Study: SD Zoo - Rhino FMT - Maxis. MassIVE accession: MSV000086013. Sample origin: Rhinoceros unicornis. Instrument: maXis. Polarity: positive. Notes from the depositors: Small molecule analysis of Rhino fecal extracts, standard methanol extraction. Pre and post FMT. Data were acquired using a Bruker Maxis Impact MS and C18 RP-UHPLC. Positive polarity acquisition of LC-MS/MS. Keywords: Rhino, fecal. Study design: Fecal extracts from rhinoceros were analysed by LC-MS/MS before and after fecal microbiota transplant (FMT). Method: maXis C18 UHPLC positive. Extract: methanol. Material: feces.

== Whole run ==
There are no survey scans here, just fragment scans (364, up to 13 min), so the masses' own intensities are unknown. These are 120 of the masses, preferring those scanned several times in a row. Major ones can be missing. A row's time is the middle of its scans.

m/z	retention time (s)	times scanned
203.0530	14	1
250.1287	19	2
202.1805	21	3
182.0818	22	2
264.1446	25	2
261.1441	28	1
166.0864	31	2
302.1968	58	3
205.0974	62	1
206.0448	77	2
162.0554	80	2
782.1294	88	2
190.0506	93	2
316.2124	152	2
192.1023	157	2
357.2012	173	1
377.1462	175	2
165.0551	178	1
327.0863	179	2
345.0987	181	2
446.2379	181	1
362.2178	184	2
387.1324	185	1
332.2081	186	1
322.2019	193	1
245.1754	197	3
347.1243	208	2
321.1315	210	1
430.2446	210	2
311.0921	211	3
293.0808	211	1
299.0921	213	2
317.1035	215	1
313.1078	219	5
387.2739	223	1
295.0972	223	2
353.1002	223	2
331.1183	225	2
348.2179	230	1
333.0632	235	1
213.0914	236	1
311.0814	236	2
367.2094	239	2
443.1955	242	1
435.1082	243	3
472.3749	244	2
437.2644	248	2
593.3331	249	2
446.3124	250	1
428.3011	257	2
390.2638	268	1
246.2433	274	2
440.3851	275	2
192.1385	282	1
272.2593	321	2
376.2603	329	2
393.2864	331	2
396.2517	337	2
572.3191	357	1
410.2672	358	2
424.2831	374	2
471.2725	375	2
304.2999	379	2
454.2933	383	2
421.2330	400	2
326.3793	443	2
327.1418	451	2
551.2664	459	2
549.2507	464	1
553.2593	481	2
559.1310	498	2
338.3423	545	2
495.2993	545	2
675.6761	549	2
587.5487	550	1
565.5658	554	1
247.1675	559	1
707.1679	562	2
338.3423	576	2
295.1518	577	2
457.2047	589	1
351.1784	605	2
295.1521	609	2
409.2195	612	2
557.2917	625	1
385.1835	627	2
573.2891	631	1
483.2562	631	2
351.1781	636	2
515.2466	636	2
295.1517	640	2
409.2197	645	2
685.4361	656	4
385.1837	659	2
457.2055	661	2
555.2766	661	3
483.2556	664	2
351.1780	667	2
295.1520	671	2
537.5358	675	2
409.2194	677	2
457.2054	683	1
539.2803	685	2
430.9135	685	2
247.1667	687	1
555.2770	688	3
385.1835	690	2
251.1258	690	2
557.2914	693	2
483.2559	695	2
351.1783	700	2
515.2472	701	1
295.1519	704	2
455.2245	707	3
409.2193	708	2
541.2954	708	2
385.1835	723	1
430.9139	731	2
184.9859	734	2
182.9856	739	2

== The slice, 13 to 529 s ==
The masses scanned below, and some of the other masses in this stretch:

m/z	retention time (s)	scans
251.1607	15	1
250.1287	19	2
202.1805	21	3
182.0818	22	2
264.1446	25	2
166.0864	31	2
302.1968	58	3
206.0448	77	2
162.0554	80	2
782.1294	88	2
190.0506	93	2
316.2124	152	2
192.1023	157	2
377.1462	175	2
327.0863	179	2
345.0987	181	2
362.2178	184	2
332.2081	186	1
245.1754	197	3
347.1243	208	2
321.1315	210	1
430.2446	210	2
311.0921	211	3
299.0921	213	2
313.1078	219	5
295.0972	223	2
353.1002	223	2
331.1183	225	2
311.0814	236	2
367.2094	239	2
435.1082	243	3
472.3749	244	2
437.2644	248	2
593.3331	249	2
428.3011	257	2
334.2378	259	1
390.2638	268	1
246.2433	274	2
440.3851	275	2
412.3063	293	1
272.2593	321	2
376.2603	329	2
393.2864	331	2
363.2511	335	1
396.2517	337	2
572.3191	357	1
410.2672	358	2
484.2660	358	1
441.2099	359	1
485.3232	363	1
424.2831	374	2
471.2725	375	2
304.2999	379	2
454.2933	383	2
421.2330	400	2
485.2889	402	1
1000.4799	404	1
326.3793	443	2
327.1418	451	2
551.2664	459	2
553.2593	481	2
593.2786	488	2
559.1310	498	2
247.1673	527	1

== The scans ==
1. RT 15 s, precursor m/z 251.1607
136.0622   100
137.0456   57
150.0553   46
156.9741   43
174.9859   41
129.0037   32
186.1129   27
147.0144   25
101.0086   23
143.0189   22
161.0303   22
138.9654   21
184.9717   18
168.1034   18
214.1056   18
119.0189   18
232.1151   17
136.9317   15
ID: Unassigned.

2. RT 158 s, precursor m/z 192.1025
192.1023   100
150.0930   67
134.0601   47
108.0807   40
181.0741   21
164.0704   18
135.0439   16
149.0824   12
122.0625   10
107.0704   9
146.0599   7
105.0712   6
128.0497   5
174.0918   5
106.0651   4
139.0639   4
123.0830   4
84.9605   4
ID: Ion formula C11H14NO2+; adduct and structure open. (p = 1.00).
Peaks:
192.1023 C11H14NO2+ precursor
174.0918 C11H12NO+ loss of H2O
164.0704 C9H10NO2+ loss of C2H4
146.0599 C9H8NO+ loss of C2H6O
135.0439 C8H7O2+ loss of C3H7N
134.0601 C8H8NO+ loss of C3H6O
128.0497 C9H6N+
108.0807 C7H10N+ loss of C4H4O2
106.0651 C7H8N+ loss of C4H6O2
105.0712 C8H9+ loss of C3H5NO2

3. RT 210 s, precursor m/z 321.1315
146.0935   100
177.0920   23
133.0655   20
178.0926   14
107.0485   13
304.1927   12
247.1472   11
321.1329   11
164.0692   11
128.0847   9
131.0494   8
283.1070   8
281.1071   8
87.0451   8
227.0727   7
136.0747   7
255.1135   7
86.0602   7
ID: Small ions: 87.0451 C4H7O2+, 86.0602 C4H8NO+.

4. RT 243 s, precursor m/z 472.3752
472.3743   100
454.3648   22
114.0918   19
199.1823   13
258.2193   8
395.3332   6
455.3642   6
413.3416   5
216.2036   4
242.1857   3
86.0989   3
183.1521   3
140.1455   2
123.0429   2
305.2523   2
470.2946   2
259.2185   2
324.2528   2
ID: C25H50N3O5+; most likely C25H49N3O5 as [M+H]+. No structure assigned. (p = 0.78).
Peaks:
472.3743 C25H50N3O5+ precursor
454.3648 C25H48N3O4+ loss of H2O
324.2528 C19H34NO3+ loss of C6H16N2O2
259.2185 C17H27N2+
258.2193 C13H28N3O2+
242.1857 C12H24N3O2+
199.1823 C11H23N2O+
114.0918 C6H12NO+

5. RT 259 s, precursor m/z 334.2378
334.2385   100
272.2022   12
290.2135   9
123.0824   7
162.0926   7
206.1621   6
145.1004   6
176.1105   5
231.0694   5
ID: C20H32NO3+; most likely C20H31NO3 as [M+H]+. No structure assigned.

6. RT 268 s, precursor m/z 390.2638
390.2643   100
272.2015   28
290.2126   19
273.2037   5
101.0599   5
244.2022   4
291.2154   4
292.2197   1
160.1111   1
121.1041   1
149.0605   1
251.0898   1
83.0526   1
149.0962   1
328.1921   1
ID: C23H36NO4+; most likely C23H35NO4 as [M+H]+. No structure assigned. (p = 0.80).
Peaks:
390.2643 C23H36NO4+ precursor
328.1921 C20H26NO3+
290.2126 C18H28NO2+ loss of C5H8O2
272.2015 C18H26NO+ loss of C5H10O3
149.0962 C10H13O+
149.0605 C9H9O2+
101.0599 C5H9O2+

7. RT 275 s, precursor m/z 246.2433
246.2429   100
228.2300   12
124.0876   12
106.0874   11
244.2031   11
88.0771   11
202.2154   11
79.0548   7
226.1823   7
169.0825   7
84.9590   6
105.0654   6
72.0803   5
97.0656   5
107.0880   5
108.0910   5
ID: Best ion formula, uncertain: C14H32NO2+.

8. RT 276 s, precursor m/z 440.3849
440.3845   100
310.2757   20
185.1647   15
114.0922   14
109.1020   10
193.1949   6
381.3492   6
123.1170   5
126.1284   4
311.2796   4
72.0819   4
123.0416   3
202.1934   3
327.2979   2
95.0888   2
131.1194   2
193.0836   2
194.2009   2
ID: Best ion formula, uncertain: C25H50N3O3+. (p = 0.54).
Peaks:
440.3845 C25H50N3O3+ precursor
381.3492 C23H45N2O2+ loss of C2H5NO
310.2757 C19H36NO2+ loss of C6H14N2O
193.1949 C14H25+
185.1647 C10H21N2O+
126.1284 C8H16N+
123.1170 C9H15+
114.0922 C6H12NO+
109.1020 C8H13+
72.0819 C4H10N+

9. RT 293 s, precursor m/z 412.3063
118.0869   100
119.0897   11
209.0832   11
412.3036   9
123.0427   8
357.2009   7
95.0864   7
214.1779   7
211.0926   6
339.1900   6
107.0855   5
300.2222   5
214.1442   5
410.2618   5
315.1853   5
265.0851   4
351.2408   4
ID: Best ion formula, uncertain: C23H42NO5+. (p = 0.66). Class: Carboxylic acids and derivatives.
Peaks:
412.3036 C23H42NO5+ precursor
214.1442 C11H20NO3+ loss of C12H22O2
118.0869 C5H12NO2+
107.0855 C8H11+
95.0864 C7H11+

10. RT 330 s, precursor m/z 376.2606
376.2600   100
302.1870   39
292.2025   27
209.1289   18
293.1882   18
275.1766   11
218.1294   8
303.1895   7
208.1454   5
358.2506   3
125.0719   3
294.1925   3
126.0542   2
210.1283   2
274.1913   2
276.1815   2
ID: Likely CC(C)(C)C(=O)Nc1cc(NC(=O)C(C)(C)C)cc(NC(=O)C(C)(C)C)c1 (C21H33N3O3, [M+H]+). (p = 0.70). Class: Benzene and substituted derivatives.
Ranked candidates for C21H33N3O3 [M+H]+:
CC(C)(C)C(=O)Nc1cc(NC(=O)C(C)(C)C)cc(NC(=O)C(C)(C)C)c1, p=70%
not listed, p=30%
Peaks:
376.2600 C21H34N3O3+ precursor
358.2506 C21H32N3O2+ loss of H2O
302.1870 C17H24N3O2+ loss of C4H10O
293.1882 C16H25N2O3+ loss of C5H9N
292.2025 C16H26N3O2+ from *Nc1cc(NC(=O)C(C)(C)C)cc(NC(=O)C(C)(C)C)c1
275.1766 C16H23N2O2+ from *c1cc(NC(=O)C(C)(C)C)cc(NC(=O)C(C)(C)C)c1
274.1913 C16H24N3O+ loss of C5H10O2
218.1294 C12H16N3O+ loss of C9H18O2
209.1289 C11H17N2O2+ loss of C10H17NO
208.1454 C11H18N3O+ loss of C10H16O2
125.0719 C6H9N2O+

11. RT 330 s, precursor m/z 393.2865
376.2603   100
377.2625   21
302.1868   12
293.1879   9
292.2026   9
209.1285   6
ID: Elutes with scan 10, and the two masses fit one molecule, C21H33N3O3, as [M+H]+ there and [M+NH4]+ here. [M+NH4]+ of C21H33N3O3; best candidate, uncertain: CC(C)(C)C(=O)Nc1cc(NC(=O)C(C)(C)C)cc(NC(=O)C(C)(C)C)c1. (p = 0.67). Class: Benzene and substituted derivatives.
Ranked candidates for C21H33N3O3 [M+NH4]+:
CC(C)(C)C(=O)Nc1cc(NC(=O)C(C)(C)C)cc(NC(=O)C(C)(C)C)c1, p=67%
N-[3,5-bis(2-methylbutanoylamino)phenyl]-2-methylbutanamide, CCC(C)C(=O)Nc1cc(NC(=O)C(C)CC)cc(NC(=O)C(C)CC)c1, p=5%
not listed, p=28%
Peaks:
376.2603 C21H34N3O3+ loss of NH3
302.1868 C19H26O3+•
293.1879 C16H25N2O3+ loss of C5H12N2
292.2026 C16H26N3O2+ loss of C5H11NO
209.1285 C11H17N2O2+ loss of C10H20N2O

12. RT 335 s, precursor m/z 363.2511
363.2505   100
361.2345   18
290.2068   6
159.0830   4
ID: Best ion formula, uncertain: C20H36NaO4+.

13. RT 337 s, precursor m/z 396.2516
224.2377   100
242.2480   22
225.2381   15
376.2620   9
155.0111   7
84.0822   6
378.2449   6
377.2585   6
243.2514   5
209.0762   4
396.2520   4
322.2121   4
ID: Best ion formula, uncertain: C18H39NO6P+. A better scan would help confirm this. (p = 0.75).
Peaks:
396.2520 C18H39NO6P+ precursor
242.2480 C15H32NO+ loss of C3H7O5P
224.2377 C15H30N+ loss of C3H9O6P
155.0111 C3H8O5P+

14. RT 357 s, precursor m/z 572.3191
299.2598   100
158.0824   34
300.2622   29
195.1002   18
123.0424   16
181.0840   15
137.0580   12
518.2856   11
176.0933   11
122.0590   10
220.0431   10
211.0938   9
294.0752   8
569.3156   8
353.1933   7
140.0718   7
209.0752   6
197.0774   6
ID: Losses from the precursor: 3 H2O to 518.2856. Small ions: 158.0824 C7H12NO3+, 140.0718 C7H10NO2+.

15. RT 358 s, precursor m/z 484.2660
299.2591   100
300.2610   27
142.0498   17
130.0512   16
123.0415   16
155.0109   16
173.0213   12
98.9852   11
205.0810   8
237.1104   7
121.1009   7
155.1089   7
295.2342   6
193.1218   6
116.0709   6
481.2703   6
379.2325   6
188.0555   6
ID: A weak lead: LPS 15:0, C21H42NO9P, [M+H]+. (p = 0.63).
Peaks:
299.2591 C18H35O3+ loss of C3H8NO6P
193.1218 C12H17O2+
188.0555 C7H10NO5+
173.0213 C3H10O6P+
155.0109 C3H8O5P+
142.0498 C6H8NO3+
130.0512 C5H8NO3+
121.1009 C9H13+
116.0709 C5H10NO2+
98.9852 H4O4P+

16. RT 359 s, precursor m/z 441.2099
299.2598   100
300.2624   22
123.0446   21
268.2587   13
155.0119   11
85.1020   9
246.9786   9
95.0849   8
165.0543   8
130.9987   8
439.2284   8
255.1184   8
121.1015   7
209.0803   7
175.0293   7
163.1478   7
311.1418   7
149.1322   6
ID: Small ions: 149.1322 C11H17+, 121.1015 C9H13+, 85.1020 C6H13+.

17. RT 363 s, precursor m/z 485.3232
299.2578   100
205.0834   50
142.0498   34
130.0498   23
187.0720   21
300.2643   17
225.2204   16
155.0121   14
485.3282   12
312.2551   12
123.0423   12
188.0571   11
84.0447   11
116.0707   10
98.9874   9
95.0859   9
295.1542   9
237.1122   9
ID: C25H45N2O7+; most likely C25H44N2O7 as [M+H]+. No structure assigned. (p = 0.92). Class: Carboxylic acids and derivatives. A better scan would help confirm this.
Peaks:
485.3282 C25H45N2O7+ precursor
312.2551 C18H34NO3+ loss of C7H11NO4
299.2578 C18H35O3+ loss of C7H10N2O4
295.1542 C16H23O5+ loss of C9H22N2O2
205.0834 C7H13N2O5+
188.0571 C7H10NO5+
187.0720 C7H11N2O4+
142.0498 C6H8NO3+
130.0498 C5H8NO3+
116.0707 C5H10NO2+
95.0859 C7H11+
84.0447 C4H6NO+

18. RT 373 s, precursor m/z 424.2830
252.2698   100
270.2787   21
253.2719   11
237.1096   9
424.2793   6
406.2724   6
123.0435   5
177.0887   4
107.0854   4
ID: C20H43NO6P+; most likely C20H42NO6P as [M+H]+. No structure assigned. (p = 0.87). Class: Glycerophospholipids.
Peaks:
424.2793 C20H43NO6P+ precursor
406.2724 C20H41NO5P+ loss of H2O
270.2787 C17H36NO+ loss of C3H7O5P
252.2698 C17H34N+ loss of C3H9O6P
107.0854 C8H11+

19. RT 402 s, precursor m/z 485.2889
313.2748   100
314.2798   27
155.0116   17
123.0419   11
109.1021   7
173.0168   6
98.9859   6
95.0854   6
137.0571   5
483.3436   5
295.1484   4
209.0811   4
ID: A weak lead: LPG 16:0, C22H45O9P, [M+H]+. (p = 0.55).
Peaks:
313.2748 C19H37O3+ loss of C3H9O6P
209.0811 C11H13O4+
155.0116 C3H8O5P+
109.1021 C8H13+
95.0854 C7H11+

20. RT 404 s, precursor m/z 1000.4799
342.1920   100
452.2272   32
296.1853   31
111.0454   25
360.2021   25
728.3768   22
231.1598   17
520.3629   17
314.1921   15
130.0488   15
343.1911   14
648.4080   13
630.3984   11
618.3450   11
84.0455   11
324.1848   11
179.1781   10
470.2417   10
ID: Small ions: 111.0454 C6H7O2+, 84.0455 C4H6NO+.

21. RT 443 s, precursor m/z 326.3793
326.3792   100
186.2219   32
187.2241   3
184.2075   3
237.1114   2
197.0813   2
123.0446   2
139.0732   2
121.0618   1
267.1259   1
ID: C22H48N+; most likely C22H48N as [M]+. No structure assigned. (p = 0.74). Class: Organonitrogen compounds. A better scan would help confirm this.
Peaks:
326.3792 C22H48N+ precursor
186.2219 C12H28N+ loss of C10H20
184.2075 C12H26N+ loss of C10H22

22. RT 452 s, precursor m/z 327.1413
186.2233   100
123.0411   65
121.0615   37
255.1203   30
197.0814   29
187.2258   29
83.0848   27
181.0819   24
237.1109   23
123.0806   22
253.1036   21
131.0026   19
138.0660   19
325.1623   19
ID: Small ions: 138.0660 C6H8N3O+, 83.0848 C6H11+.

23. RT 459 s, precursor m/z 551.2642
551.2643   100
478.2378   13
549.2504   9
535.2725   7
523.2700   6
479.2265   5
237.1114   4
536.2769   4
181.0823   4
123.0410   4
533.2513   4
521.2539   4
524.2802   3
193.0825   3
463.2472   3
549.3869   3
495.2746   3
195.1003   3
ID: Best ion formula, uncertain: C33H35N4O4+. A better scan would help confirm this. (p = 0.76).
Peaks:
551.2643 C33H35N4O4+ precursor
523.2700 C32H35N4O3+ loss of CO
521.2539 C32H33N4O3+ loss of CH2O
495.2746 C31H35N4O2+ loss of C2O2
479.2265 C33H27N4+
478.2378 C32H32NO3+ loss of CH3N3O
195.1003 C9H13N3O2+•

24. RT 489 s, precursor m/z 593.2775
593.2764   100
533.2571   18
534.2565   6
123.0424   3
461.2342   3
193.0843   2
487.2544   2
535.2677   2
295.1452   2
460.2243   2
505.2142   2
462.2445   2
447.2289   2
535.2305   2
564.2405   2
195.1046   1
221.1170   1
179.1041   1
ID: Best ion formula, uncertain: C35H37N4O5+. (p = 0.53). Class: Tetrapyrroles and derivatives.
Peaks:
593.2764 C35H37N4O5+ precursor
534.2565 C34H34N2O4+•
533.2571 C33H33N4O3+ loss of C2H4O2
505.2142 C32H29N2O4+ loss of C3H8N2O
487.2544 C34H33NO2+•
462.2445 C32H32NO2+ loss of C3H5N3O3
460.2243 C27H30N3O4+ loss of C8H7NO
447.2289 C27H31N2O4+ loss of C8H6N2O
295.1452 C18H19N2O2+
221.1170 C13H17O3+
193.0843 C9H11N3O2+•
179.1041 C6H15N2O4+

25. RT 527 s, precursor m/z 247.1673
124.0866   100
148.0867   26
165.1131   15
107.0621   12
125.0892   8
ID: Best ion formula, uncertain: C12H19N6+. (p = 0.74).
Peaks:
165.1131 C8H13N4+ loss of C4H6N2
148.0867 C8H10N3+ loss of C4H9N3
124.0866 C6H10N3+ loss of C6H9N3

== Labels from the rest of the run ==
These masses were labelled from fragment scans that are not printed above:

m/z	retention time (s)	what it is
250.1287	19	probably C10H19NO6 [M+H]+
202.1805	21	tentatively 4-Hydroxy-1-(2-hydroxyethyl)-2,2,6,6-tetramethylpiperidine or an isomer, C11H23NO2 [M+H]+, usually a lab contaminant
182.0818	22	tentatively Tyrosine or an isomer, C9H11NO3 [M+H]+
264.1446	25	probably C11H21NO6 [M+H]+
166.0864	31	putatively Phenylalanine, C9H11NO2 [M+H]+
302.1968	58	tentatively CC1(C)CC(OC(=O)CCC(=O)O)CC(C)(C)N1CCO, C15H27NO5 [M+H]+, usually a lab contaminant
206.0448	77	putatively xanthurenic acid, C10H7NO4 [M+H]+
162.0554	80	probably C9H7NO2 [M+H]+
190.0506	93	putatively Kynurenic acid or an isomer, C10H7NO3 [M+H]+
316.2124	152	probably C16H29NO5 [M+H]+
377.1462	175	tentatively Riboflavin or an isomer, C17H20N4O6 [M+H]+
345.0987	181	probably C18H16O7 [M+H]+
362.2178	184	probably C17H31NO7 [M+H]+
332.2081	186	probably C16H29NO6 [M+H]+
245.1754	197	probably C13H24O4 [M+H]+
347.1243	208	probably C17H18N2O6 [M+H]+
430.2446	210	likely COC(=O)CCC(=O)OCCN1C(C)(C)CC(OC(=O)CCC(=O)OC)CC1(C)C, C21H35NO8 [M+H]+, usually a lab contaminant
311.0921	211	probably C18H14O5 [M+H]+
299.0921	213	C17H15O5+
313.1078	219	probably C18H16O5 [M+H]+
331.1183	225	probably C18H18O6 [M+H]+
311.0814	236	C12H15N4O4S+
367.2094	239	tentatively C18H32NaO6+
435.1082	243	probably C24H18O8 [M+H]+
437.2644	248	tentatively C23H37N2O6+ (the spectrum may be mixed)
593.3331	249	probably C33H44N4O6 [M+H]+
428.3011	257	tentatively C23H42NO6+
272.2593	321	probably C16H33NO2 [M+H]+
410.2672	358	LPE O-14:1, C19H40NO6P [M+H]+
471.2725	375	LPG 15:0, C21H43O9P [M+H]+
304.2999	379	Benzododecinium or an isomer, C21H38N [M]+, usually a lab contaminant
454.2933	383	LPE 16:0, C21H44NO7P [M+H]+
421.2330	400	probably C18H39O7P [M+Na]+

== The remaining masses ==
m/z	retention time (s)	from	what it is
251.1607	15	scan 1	unknown
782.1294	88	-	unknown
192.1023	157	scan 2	C11H14NO2+
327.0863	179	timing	probably [M+H-H2O]+ of the molecule that gives 345.0987 (C18H16O7)
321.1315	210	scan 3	unknown
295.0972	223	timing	probably [M+H-H2O]+ of the molecule that gives 313.1078 (C18H16O5)
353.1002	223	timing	probably [M+Na]+ of the molecule that gives 331.1183 (C18H18O6)
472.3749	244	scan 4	probably C25H49N3O5 [M+H]+
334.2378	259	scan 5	probably C20H31NO3 [M+H]+
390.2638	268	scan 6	probably C23H35NO4 [M+H]+
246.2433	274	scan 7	tentatively C14H32NO2+
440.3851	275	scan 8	tentatively C25H50N3O3+
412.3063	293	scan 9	tentatively C23H42NO5+
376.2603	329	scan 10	likely CC(C)(C)C(=O)Nc1cc(NC(=O)C(C)(C)C)cc(NC(=O)C(C)(C)C)c1, C21H33N3O3 [M+H]+, usually a lab contaminant
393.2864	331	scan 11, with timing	probably [M+NH4]+ of the molecule that gives 376.2603 (C21H33N3O3), usually a lab contaminant
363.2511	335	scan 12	tentatively C20H36NaO4+
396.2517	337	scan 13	tentatively C18H39NO6P+
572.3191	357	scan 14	unknown
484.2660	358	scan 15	tentatively LPS 15:0, C21H42NO9P [M+H]+
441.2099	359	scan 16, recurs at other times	unknown (perhaps background, or a peak's tail)
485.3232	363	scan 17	probably C25H44N2O7 [M+H]+
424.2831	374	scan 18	probably C20H42NO6P [M+H]+
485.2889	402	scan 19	tentatively LPG 16:0, C22H45O9P [M+H]+
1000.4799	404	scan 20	unknown
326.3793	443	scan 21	probably C22H48N [M]+
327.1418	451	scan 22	unknown
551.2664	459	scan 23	tentatively C33H35N4O4+
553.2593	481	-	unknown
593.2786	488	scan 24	tentatively C35H37N4O5+
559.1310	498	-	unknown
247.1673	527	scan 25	tentatively C12H19N6+

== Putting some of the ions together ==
- At 181 s, 2 masses probably come from one molecule, C18H16O7: 345.0987 [M+H]+ and 327.0863 [M+H-H2O]+.
- At 219 s, 2 masses probably come from one molecule, C18H16O5: 313.1078 [M+H]+ and 295.0972 [M+H-H2O]+.
- At 225 s, 2 masses probably come from one molecule, C18H18O6: 331.1183 [M+H]+ and 353.1002 [M+Na]+.
- At 329 s, 2 masses probably come from one molecule, likely CC(C)(C)C(=O)Nc1cc(NC(=O)C(C)(C)C)cc(NC(=O)C(C)(C)C)c1 (C21H33N3O3), usually a lab contaminant: 376.2603 [M+H]+ and 393.2864 [M+NH4]+.